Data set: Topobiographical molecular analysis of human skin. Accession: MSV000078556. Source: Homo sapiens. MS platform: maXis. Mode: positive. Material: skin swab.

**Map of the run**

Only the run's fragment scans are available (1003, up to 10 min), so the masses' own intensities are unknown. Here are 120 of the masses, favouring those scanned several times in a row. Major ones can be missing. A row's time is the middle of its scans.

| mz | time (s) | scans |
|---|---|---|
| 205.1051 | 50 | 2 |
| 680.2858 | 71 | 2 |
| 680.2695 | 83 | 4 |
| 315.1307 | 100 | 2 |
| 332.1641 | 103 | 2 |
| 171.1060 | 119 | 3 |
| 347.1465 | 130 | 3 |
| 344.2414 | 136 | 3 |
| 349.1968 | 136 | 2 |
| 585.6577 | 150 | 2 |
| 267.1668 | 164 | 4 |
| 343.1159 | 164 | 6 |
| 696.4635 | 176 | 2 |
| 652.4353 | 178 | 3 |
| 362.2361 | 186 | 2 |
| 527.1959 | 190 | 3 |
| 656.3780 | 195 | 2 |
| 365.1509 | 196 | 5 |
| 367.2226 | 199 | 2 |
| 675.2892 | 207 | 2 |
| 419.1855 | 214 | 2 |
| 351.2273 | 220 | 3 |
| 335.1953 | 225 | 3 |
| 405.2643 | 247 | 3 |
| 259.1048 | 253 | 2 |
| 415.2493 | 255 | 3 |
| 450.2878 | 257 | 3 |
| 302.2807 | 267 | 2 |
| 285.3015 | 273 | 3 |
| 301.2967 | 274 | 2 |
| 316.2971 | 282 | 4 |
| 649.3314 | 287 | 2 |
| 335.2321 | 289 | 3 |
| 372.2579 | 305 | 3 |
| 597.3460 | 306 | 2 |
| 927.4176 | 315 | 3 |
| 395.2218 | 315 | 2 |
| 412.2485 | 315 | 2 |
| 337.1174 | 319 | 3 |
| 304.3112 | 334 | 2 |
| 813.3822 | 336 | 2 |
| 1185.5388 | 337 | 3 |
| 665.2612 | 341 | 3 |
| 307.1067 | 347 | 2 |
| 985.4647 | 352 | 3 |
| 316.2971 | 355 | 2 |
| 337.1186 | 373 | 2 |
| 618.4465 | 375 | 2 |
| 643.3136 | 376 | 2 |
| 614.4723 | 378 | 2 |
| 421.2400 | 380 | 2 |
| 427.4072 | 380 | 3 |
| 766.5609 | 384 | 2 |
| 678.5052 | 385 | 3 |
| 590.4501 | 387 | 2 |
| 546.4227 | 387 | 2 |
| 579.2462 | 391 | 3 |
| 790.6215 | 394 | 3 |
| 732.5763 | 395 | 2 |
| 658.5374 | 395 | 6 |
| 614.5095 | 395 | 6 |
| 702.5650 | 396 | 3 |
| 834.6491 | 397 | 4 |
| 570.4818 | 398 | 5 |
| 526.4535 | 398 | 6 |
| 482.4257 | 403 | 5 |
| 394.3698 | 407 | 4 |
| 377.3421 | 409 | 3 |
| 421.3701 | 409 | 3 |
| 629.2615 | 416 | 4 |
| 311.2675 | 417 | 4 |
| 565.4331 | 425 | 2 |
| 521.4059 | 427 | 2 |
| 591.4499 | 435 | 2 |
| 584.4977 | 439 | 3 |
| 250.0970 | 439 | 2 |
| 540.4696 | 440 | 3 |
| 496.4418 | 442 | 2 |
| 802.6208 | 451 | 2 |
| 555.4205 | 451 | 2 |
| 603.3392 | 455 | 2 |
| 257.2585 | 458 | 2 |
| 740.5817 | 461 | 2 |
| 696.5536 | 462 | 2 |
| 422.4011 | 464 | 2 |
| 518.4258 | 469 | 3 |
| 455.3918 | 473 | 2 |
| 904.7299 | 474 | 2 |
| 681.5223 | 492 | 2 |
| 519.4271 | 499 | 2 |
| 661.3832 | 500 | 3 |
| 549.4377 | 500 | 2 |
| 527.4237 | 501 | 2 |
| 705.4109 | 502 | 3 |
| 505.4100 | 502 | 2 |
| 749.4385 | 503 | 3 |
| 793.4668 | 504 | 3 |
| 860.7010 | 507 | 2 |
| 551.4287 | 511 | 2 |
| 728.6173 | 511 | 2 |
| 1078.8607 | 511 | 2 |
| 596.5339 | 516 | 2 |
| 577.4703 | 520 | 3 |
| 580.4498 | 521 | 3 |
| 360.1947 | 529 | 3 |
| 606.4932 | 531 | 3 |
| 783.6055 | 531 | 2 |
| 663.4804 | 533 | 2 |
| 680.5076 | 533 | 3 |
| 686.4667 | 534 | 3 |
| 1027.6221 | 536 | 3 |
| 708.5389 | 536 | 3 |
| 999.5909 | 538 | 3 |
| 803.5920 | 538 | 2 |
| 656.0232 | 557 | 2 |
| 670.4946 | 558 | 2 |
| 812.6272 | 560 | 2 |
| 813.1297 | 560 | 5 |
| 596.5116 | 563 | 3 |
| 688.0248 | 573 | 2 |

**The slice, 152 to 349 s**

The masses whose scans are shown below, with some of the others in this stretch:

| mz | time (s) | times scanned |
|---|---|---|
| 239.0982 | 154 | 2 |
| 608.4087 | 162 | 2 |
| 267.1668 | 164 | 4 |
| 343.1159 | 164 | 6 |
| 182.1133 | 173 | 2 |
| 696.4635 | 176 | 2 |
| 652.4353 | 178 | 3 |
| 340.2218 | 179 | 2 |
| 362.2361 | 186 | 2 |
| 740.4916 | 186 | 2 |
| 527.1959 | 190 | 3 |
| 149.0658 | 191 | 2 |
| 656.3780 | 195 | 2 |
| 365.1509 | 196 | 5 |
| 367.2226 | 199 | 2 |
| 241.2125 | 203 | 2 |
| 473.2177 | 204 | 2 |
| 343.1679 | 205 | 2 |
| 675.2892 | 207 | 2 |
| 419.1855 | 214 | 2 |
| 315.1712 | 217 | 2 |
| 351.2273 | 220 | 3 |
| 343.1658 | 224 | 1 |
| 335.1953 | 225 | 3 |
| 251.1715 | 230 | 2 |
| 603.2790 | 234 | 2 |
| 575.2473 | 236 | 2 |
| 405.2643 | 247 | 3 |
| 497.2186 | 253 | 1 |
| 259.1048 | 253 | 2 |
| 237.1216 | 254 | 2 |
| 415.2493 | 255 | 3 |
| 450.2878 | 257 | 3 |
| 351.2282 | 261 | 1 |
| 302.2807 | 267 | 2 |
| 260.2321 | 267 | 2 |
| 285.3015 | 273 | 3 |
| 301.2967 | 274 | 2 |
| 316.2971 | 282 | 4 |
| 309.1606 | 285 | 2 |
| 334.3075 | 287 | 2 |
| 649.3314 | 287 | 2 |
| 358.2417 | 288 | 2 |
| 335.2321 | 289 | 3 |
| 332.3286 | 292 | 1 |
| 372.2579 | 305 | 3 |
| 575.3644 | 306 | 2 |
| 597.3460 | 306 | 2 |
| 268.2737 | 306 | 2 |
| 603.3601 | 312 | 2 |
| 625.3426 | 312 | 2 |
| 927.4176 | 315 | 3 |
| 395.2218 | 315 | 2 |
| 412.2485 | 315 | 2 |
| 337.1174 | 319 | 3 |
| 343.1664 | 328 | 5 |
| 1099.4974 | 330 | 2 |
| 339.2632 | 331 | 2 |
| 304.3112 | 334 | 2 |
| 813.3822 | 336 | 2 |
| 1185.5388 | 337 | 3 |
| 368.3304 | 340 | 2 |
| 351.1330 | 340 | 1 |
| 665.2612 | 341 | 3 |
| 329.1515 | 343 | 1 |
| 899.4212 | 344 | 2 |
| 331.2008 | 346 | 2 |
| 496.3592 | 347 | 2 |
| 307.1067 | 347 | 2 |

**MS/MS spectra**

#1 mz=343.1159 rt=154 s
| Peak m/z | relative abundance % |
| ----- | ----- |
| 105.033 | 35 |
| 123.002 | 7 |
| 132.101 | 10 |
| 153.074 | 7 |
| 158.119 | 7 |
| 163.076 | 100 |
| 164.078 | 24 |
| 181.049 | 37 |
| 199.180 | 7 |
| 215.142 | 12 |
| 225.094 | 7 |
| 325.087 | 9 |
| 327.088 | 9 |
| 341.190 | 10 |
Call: Tentative composition C19H19O6+. A better scan would help confirm this.
Fragment ions:
- m/z 327.088 C18H15O6+ (loss of CH4)
- m/z 181.049 C9H9O4+ (loss of C10H10O2)
- m/z 163.076 C10H11O2+ (loss of C9H8O4)
- m/z 105.033 C7H5O+

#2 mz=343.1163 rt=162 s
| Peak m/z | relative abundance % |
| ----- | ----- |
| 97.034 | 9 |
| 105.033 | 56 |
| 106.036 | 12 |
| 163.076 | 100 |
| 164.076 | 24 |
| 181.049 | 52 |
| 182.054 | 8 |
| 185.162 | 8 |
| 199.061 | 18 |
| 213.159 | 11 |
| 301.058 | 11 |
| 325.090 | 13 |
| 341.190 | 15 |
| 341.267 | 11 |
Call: Tentative composition C19H19O6+. A better scan would help confirm this.
Fragment ions:
- m/z 199.061 C9H11O5+ (loss of C10H8O)
- m/z 181.049 C9H9O4+ (loss of C10H10O2)
- m/z 163.076 C10H11O2+ (loss of C9H8O4)
- m/z 105.033 C7H5O+

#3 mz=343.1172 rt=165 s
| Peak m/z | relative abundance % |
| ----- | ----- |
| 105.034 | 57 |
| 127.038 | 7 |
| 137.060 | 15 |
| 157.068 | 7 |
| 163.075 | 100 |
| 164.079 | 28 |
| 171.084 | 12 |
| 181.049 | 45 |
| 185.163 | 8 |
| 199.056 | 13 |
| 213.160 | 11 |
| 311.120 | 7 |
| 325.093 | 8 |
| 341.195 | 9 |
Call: Tentative composition C19H19O6+.
Fragment ions:
- m/z 181.049 C9H9O4+ (loss of C10H10O2)
- m/z 163.075 C10H11O2+ (loss of C9H8O4)
- m/z 137.060 C8H9O2+
- m/z 127.038 C6H7O3+
- m/z 105.034 C7H5O+

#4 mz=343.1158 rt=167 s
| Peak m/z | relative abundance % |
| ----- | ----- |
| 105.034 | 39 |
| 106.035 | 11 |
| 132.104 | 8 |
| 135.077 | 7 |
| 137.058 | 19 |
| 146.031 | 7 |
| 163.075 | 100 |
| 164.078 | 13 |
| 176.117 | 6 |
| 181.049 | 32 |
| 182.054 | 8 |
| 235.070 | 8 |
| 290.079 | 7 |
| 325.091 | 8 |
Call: Tentative composition C19H19O6+. A better scan would help confirm this.
Fragment ions:
- m/z 181.049 C9H9O4+ (loss of C10H10O2)
- m/z 163.075 C10H11O2+ (loss of C9H8O4)
- m/z 137.058 C8H9O2+
- m/z 105.034 C7H5O+

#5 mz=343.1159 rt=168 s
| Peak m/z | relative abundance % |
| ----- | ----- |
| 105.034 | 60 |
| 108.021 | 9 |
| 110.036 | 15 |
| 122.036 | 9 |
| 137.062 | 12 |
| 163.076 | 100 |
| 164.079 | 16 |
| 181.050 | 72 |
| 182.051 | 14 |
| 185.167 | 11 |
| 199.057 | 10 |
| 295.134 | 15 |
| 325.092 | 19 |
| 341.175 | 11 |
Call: Tentative composition C19H19O6+. A better scan would help confirm this.
Fragment ions:
- m/z 199.057 C9H11O5+ (loss of C10H8O)
- m/z 181.050 C9H9O4+ (loss of C10H10O2)
- m/z 163.076 C10H11O2+ (loss of C9H8O4)
- m/z 105.034 C7H5O+

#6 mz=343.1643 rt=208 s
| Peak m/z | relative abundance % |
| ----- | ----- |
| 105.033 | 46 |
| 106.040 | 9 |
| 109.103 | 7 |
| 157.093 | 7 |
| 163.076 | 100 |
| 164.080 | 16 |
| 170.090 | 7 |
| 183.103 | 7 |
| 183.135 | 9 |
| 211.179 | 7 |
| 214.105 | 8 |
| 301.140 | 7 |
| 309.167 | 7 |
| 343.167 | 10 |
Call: Tentative composition C19H23N2O4+.
Fragment ions:
- m/z 343.167 C19H23N2O4+ precursor
- m/z 301.140 C18H21O4+ (loss of CH2N2)
- m/z 214.105 C10H16NO4+ (loss of C9H7N)
- m/z 183.135 C11H19O2+ (loss of C8H4N2O2)
- m/z 163.076 C10H11O2+ (loss of C9H12N2O2)
- m/z 105.033 C7H5O+

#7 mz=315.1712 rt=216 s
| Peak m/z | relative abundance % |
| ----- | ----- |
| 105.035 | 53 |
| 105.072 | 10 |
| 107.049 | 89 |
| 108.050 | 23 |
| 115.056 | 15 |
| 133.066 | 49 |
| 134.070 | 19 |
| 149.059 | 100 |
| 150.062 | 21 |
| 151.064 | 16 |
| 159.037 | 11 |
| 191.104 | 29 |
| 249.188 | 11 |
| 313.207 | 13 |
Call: Tentative composition C18H23N2O3+.
Fragment ions:
- m/z 191.104 C12H15O2+ (loss of C6H8N2O)
- m/z 149.059 C9H9O2+ (loss of C9H14N2O)
- m/z 133.066 C9H9O+ (loss of C9H14N2O2)
- m/z 107.049 C7H7O+

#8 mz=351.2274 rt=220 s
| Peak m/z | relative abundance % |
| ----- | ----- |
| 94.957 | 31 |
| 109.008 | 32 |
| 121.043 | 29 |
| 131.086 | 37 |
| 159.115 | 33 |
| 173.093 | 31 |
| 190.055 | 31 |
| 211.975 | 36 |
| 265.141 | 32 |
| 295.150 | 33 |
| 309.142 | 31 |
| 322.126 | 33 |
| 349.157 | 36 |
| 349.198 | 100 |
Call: Tentative composition C22H32NaO2+. This ion alone may not settle the call.

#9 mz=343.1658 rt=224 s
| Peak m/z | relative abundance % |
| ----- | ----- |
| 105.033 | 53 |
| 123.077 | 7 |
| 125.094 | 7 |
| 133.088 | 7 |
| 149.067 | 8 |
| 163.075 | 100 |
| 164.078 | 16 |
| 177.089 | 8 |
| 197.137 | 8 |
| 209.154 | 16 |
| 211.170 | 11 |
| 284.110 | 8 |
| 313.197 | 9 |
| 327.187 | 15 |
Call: Tentative composition C19H23N2O4+.
Fragment ions:
- m/z 177.089 C11H13O2+ (loss of C8H10N2O2)
- m/z 163.075 C10H11O2+ (loss of C9H12N2O2)
- m/z 125.094 C8H13O+
- m/z 123.077 C3H11N2O3+
- m/z 105.033 C7H5O+

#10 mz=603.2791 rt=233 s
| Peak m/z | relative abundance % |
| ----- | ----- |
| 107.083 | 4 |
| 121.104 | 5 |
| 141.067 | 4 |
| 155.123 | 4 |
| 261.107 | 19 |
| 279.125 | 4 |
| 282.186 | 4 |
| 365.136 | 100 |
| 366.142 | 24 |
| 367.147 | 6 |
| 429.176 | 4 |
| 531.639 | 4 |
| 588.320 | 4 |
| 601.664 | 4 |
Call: Tentative composition C32H43O11+.
Fragment ions:
- m/z 429.176 C20H29O10+ (loss of C12H14O)
- m/z 365.136 C22H21O5+

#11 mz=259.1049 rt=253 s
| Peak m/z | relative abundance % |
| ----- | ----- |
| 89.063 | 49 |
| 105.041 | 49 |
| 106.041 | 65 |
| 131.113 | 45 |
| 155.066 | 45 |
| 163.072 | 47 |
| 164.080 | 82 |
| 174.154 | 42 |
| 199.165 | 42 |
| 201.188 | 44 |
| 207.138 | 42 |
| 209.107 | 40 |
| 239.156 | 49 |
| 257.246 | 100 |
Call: Tentative composition C12H16N2NaO3+. This ion alone may not settle the call.

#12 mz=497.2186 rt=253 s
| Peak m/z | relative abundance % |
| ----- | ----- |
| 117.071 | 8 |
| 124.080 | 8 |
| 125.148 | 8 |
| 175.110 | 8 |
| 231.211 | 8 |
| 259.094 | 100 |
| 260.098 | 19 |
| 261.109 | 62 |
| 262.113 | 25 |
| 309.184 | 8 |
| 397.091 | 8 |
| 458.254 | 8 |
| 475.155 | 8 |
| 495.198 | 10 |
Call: Tentative composition C26H34NaO8+. A better scan would help confirm this.
Fragment ions:
- m/z 397.091 C19H18NaO8+ (loss of C7H16)
- m/z 231.211 C17H27+
- m/z 117.071 C9H9+

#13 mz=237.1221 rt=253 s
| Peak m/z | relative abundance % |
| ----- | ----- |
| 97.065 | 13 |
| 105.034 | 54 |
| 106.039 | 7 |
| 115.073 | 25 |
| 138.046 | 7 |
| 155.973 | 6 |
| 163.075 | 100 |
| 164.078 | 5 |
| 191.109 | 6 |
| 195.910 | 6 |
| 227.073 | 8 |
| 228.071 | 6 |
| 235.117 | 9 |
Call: Tentative composition C12H17N2O3+. A better scan would help confirm this.
Fragment ions:
- m/z 163.075 C10H11O2+ (loss of C2H6N2O)
- m/z 115.073 C6H11O2+ (loss of C6H6N2O)
- m/z 105.034 C7H5O+ (loss of C5H12N2O2)
- m/z 97.065 C6H9O+ (loss of C6H8N2O2)

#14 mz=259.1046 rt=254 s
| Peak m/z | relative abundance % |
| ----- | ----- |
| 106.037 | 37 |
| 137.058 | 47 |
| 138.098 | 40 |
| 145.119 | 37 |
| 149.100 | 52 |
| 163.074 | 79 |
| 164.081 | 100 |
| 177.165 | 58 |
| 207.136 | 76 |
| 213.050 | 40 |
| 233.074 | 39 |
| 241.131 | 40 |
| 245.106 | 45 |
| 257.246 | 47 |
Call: Tentative composition C12H16N2NaO3+. This ion alone may not settle the call.

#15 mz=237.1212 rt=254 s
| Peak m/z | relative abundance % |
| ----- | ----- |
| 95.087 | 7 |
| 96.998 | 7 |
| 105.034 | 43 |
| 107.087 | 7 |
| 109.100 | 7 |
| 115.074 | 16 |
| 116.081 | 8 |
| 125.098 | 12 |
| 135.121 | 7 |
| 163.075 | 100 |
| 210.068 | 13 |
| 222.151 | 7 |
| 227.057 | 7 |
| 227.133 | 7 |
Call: Tentative composition C12H17N2O3+. A better scan would help confirm this.
Fragment ions:
- m/z 163.075 C10H11O2+ (loss of C2H6N2O)
- m/z 115.074 C6H11O2+ (loss of C6H6N2O)
- m/z 109.100 C8H13+ (loss of C4H4N2O3)
- m/z 105.034 C7H5O+ (loss of C5H12N2O2)
- m/z 95.087 C7H11+ (loss of C5H6N2O3)

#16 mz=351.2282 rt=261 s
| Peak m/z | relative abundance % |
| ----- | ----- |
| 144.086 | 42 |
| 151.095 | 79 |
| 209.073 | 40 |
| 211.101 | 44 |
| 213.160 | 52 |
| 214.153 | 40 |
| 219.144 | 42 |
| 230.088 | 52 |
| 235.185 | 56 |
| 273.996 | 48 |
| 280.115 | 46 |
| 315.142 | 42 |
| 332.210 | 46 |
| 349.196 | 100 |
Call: Tentative composition C22H32NaO2+. This ion alone may not settle the call.

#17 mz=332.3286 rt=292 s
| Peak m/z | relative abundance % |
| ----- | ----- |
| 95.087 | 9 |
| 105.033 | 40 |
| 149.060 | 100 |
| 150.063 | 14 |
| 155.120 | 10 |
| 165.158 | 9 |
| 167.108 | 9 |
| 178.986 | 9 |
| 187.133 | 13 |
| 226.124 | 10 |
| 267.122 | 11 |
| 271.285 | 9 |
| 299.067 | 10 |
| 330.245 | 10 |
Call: Tentative composition C23H42N+. A better scan would help confirm this. Some main peaks are unassigned, so the spectrum may be mixed.

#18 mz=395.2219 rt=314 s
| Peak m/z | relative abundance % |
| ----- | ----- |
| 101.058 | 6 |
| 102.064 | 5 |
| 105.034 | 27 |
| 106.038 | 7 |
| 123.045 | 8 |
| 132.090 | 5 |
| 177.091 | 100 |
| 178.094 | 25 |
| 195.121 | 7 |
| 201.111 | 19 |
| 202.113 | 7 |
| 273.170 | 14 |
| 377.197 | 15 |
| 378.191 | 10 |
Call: Tentative composition C25H31O4+. A better scan would help confirm this.
Fragment ions:
- m/z 201.111 C10H17O4+ (loss of C15H14)
- m/z 177.091 C11H13O2+
- m/z 123.045 C7H7O2+
- m/z 105.034 C7H5O+
- m/z 101.058 C5H9O2+

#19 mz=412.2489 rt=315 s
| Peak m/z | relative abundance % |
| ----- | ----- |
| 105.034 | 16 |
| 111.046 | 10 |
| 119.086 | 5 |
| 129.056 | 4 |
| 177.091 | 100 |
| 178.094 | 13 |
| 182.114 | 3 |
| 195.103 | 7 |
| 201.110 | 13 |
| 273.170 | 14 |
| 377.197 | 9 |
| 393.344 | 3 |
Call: Tentative composition C25H34NO4+.
Fragment ions:
- m/z 201.110 C10H17O4+
- m/z 177.091 C11H13O2+
- m/z 119.086 C9H11+
- m/z 105.034 C7H5O+

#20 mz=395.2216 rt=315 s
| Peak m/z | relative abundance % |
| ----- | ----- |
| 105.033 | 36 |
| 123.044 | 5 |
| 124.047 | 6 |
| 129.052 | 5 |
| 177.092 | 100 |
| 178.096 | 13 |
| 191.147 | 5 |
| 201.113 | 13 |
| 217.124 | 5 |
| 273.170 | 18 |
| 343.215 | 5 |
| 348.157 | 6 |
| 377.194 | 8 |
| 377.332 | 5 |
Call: Tentative composition C25H31O4+. A better scan would help confirm this.
Fragment ions:
- m/z 217.124 C14H17O2+ (loss of C11H14O2)
- m/z 201.113 C10H17O4+ (loss of C15H14)
- m/z 177.092 C11H13O2+
- m/z 129.052 C6H9O3+
- m/z 123.044 C7H7O2+
- m/z 105.033 C7H5O+

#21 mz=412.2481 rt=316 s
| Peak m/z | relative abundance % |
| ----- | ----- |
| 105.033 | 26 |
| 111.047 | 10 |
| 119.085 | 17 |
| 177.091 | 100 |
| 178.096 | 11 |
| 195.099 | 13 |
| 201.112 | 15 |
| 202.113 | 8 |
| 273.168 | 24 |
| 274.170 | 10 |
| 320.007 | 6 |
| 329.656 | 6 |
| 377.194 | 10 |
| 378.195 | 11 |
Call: Tentative composition C25H34NO4+.
Fragment ions:
- m/z 201.112 C10H17O4+
- m/z 195.099 C11H15O3+
- m/z 177.091 C11H13O2+
- m/z 119.085 C9H11+
- m/z 105.033 C7H5O+

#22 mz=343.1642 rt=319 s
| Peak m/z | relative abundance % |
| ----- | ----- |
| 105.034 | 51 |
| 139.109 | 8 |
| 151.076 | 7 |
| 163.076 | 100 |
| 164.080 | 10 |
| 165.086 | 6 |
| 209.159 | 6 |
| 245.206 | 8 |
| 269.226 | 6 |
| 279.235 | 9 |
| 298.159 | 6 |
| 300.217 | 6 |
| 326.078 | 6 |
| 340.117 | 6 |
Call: Tentative composition C19H23N2O4+.
Fragment ions:
- m/z 165.086 C5H13N2O4+ (loss of C14H10)
- m/z 163.076 C10H11O2+ (loss of C9H12N2O2)
- m/z 151.076 C9H11O2+ (loss of C10H12N2O2)
- m/z 105.034 C7H5O+

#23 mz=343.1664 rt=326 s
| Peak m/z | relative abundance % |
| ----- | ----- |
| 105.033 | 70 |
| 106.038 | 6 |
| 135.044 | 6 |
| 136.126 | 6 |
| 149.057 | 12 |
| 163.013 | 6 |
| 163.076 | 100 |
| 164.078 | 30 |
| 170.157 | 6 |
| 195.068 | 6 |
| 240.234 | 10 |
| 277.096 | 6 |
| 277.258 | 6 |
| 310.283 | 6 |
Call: Tentative composition C19H23N2O4+.
Fragment ions:
- m/z 277.096 C17H13N2O2+
- m/z 163.076 C10H11O2+ (loss of C9H12N2O2)
- m/z 135.044 C8H7O2+
- m/z 105.033 C7H5O+

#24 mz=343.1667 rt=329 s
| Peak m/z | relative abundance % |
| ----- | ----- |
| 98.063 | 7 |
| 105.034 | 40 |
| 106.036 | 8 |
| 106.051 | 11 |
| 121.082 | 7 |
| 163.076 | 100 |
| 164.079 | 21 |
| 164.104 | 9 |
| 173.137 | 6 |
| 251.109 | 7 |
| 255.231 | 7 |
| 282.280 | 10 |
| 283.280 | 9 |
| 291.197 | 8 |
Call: Tentative composition C19H23N2O4+.
Fragment ions:
- m/z 164.104 C10H14NO+ (loss of C9H9NO3)
- m/z 163.076 C10H11O2+ (loss of C9H12N2O2)
- m/z 106.051 C3H8NO3+
- m/z 105.034 C7H5O+

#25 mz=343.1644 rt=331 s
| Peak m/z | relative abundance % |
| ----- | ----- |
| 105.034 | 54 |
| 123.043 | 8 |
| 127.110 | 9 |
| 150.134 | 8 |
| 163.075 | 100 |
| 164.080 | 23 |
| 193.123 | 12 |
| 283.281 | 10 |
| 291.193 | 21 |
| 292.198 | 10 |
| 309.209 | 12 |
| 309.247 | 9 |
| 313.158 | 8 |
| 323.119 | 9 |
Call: Tentative composition C19H23N2O4+.
Fragment ions:
- m/z 193.123 C12H17O2+ (loss of C7H6N2O2)
- m/z 163.075 C10H11O2+ (loss of C9H12N2O2)
- m/z 127.110 C8H15O+
- m/z 123.043 C7H7O2+
- m/z 105.034 C7H5O+

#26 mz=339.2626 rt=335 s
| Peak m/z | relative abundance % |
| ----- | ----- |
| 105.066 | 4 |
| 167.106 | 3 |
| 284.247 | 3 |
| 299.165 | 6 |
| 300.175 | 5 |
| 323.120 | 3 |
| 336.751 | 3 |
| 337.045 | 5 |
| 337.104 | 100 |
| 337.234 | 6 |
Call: Tentative composition C19H35N2O3+. This ion alone may not settle the call. Some main peaks are unassigned, so the spectrum may be mixed.

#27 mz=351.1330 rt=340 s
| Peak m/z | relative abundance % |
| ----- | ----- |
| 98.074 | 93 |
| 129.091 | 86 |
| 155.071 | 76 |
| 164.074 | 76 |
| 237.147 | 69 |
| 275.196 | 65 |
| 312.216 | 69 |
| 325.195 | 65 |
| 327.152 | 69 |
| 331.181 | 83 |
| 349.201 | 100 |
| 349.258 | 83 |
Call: Tentative composition C18H20N2NaO4+. This ion alone may not settle the call.

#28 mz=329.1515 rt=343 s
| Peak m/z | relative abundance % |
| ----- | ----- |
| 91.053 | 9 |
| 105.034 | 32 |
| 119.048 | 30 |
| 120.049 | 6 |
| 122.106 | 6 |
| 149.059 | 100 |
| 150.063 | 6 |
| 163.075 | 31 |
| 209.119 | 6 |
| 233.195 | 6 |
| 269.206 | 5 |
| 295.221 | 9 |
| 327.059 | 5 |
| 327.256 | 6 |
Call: Tentative composition C18H21N2O4+. A better scan would help confirm this.
Fragment ions:
- m/z 163.075 C10H11O2+ (loss of C8H10N2O2)
- m/z 149.059 C9H9O2+ (loss of C9H12N2O2)
- m/z 119.048 C8H7O+
- m/z 105.034 C7H5O+
- m/z 91.053 C7H7+

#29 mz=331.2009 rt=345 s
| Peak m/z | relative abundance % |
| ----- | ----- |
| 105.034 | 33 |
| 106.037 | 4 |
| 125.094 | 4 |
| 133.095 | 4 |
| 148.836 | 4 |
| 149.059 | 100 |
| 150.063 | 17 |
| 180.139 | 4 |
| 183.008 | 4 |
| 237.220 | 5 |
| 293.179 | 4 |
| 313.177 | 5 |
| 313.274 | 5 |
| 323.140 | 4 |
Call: Tentative composition C17H28N2NaO3+. This ion alone may not settle the call.
Fragment ions:
- m/z 180.139 C11H18NO+ (loss of C6H10NNaO2)
- m/z 149.059 C9H9O2+ (loss of C8H19N2NaO)
- m/z 133.095 C5H13N2O2+ (loss of C12H15NaO)
- m/z 105.034 C7H5O+

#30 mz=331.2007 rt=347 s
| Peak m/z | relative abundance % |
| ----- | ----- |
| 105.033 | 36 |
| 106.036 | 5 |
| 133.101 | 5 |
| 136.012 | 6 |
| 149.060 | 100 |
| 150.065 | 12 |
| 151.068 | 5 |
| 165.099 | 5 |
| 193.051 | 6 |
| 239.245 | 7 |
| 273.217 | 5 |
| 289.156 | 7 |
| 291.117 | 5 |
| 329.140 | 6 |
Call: Tentative composition C17H28N2NaO3+. This ion alone may not settle the call.
Fragment ions:
- m/z 165.099 C7H14N2NaO+ (loss of C10H14O2)
- m/z 149.060 C9H9O2+ (loss of C8H19N2NaO)
- m/z 133.101 C10H13+ (loss of C7H15N2NaO3)
- m/z 105.033 C7H5O+

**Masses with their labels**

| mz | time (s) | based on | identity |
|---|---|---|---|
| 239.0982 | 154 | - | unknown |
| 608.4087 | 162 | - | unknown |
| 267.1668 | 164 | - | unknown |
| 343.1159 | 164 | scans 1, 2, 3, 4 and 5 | tentatively C19H19O6+ |
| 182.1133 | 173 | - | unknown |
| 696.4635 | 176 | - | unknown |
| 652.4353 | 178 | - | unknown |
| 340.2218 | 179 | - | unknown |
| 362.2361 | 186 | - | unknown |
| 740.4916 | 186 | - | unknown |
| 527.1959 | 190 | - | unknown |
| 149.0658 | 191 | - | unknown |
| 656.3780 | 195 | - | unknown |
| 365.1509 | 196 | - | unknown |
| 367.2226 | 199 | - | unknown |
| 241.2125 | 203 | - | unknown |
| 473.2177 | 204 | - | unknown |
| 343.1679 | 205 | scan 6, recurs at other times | tentatively C19H23N2O4+ (perhaps background, or a peak's tail) |
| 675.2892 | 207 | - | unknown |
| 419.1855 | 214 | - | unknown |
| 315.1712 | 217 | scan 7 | tentatively C18H23N2O3+ |
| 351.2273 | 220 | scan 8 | tentatively C22H32NaO2+ |
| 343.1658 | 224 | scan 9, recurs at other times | tentatively C19H23N2O4+ (perhaps background, or a peak's tail) |
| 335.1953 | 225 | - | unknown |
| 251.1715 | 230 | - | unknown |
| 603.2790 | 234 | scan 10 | tentatively C32H43O11+ |
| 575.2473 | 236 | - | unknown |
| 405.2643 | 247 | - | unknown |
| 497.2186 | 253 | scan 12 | tentatively C26H34NaO8+ |
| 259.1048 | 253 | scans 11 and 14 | tentatively C12H16N2NaO3+ |
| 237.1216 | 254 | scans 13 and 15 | tentatively C12H17N2O3+ |
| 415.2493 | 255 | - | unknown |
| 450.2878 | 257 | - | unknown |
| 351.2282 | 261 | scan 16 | tentatively C22H32NaO2+ |
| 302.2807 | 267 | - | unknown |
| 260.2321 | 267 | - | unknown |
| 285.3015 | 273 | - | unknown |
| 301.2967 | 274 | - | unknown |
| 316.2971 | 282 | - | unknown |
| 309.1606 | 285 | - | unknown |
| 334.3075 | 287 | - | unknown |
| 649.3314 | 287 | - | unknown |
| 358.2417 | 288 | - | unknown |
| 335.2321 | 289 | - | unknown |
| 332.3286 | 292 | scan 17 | tentatively C23H42N+ (the spectrum may be mixed) |
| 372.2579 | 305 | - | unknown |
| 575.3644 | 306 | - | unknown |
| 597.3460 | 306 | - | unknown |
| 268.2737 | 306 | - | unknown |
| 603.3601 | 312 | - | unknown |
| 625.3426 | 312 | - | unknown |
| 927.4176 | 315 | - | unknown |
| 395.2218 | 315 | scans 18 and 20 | tentatively C25H31O4+ |
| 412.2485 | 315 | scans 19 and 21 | tentatively C25H34NO4+ |
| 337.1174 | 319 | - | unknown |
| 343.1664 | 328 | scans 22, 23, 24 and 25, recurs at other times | tentatively C19H23N2O4+ (perhaps background, or a peak's tail) |
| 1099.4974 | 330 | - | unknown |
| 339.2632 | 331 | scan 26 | tentatively C19H35N2O3+ (the spectrum may be mixed) |
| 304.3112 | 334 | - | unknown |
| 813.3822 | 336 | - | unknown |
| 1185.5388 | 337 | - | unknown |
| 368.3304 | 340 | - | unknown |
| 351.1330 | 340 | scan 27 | tentatively C18H20N2NaO4+ |
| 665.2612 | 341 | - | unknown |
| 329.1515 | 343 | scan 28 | tentatively C18H21N2O4+ |
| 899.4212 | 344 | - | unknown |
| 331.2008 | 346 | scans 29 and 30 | tentatively C17H28N2NaO3+ |
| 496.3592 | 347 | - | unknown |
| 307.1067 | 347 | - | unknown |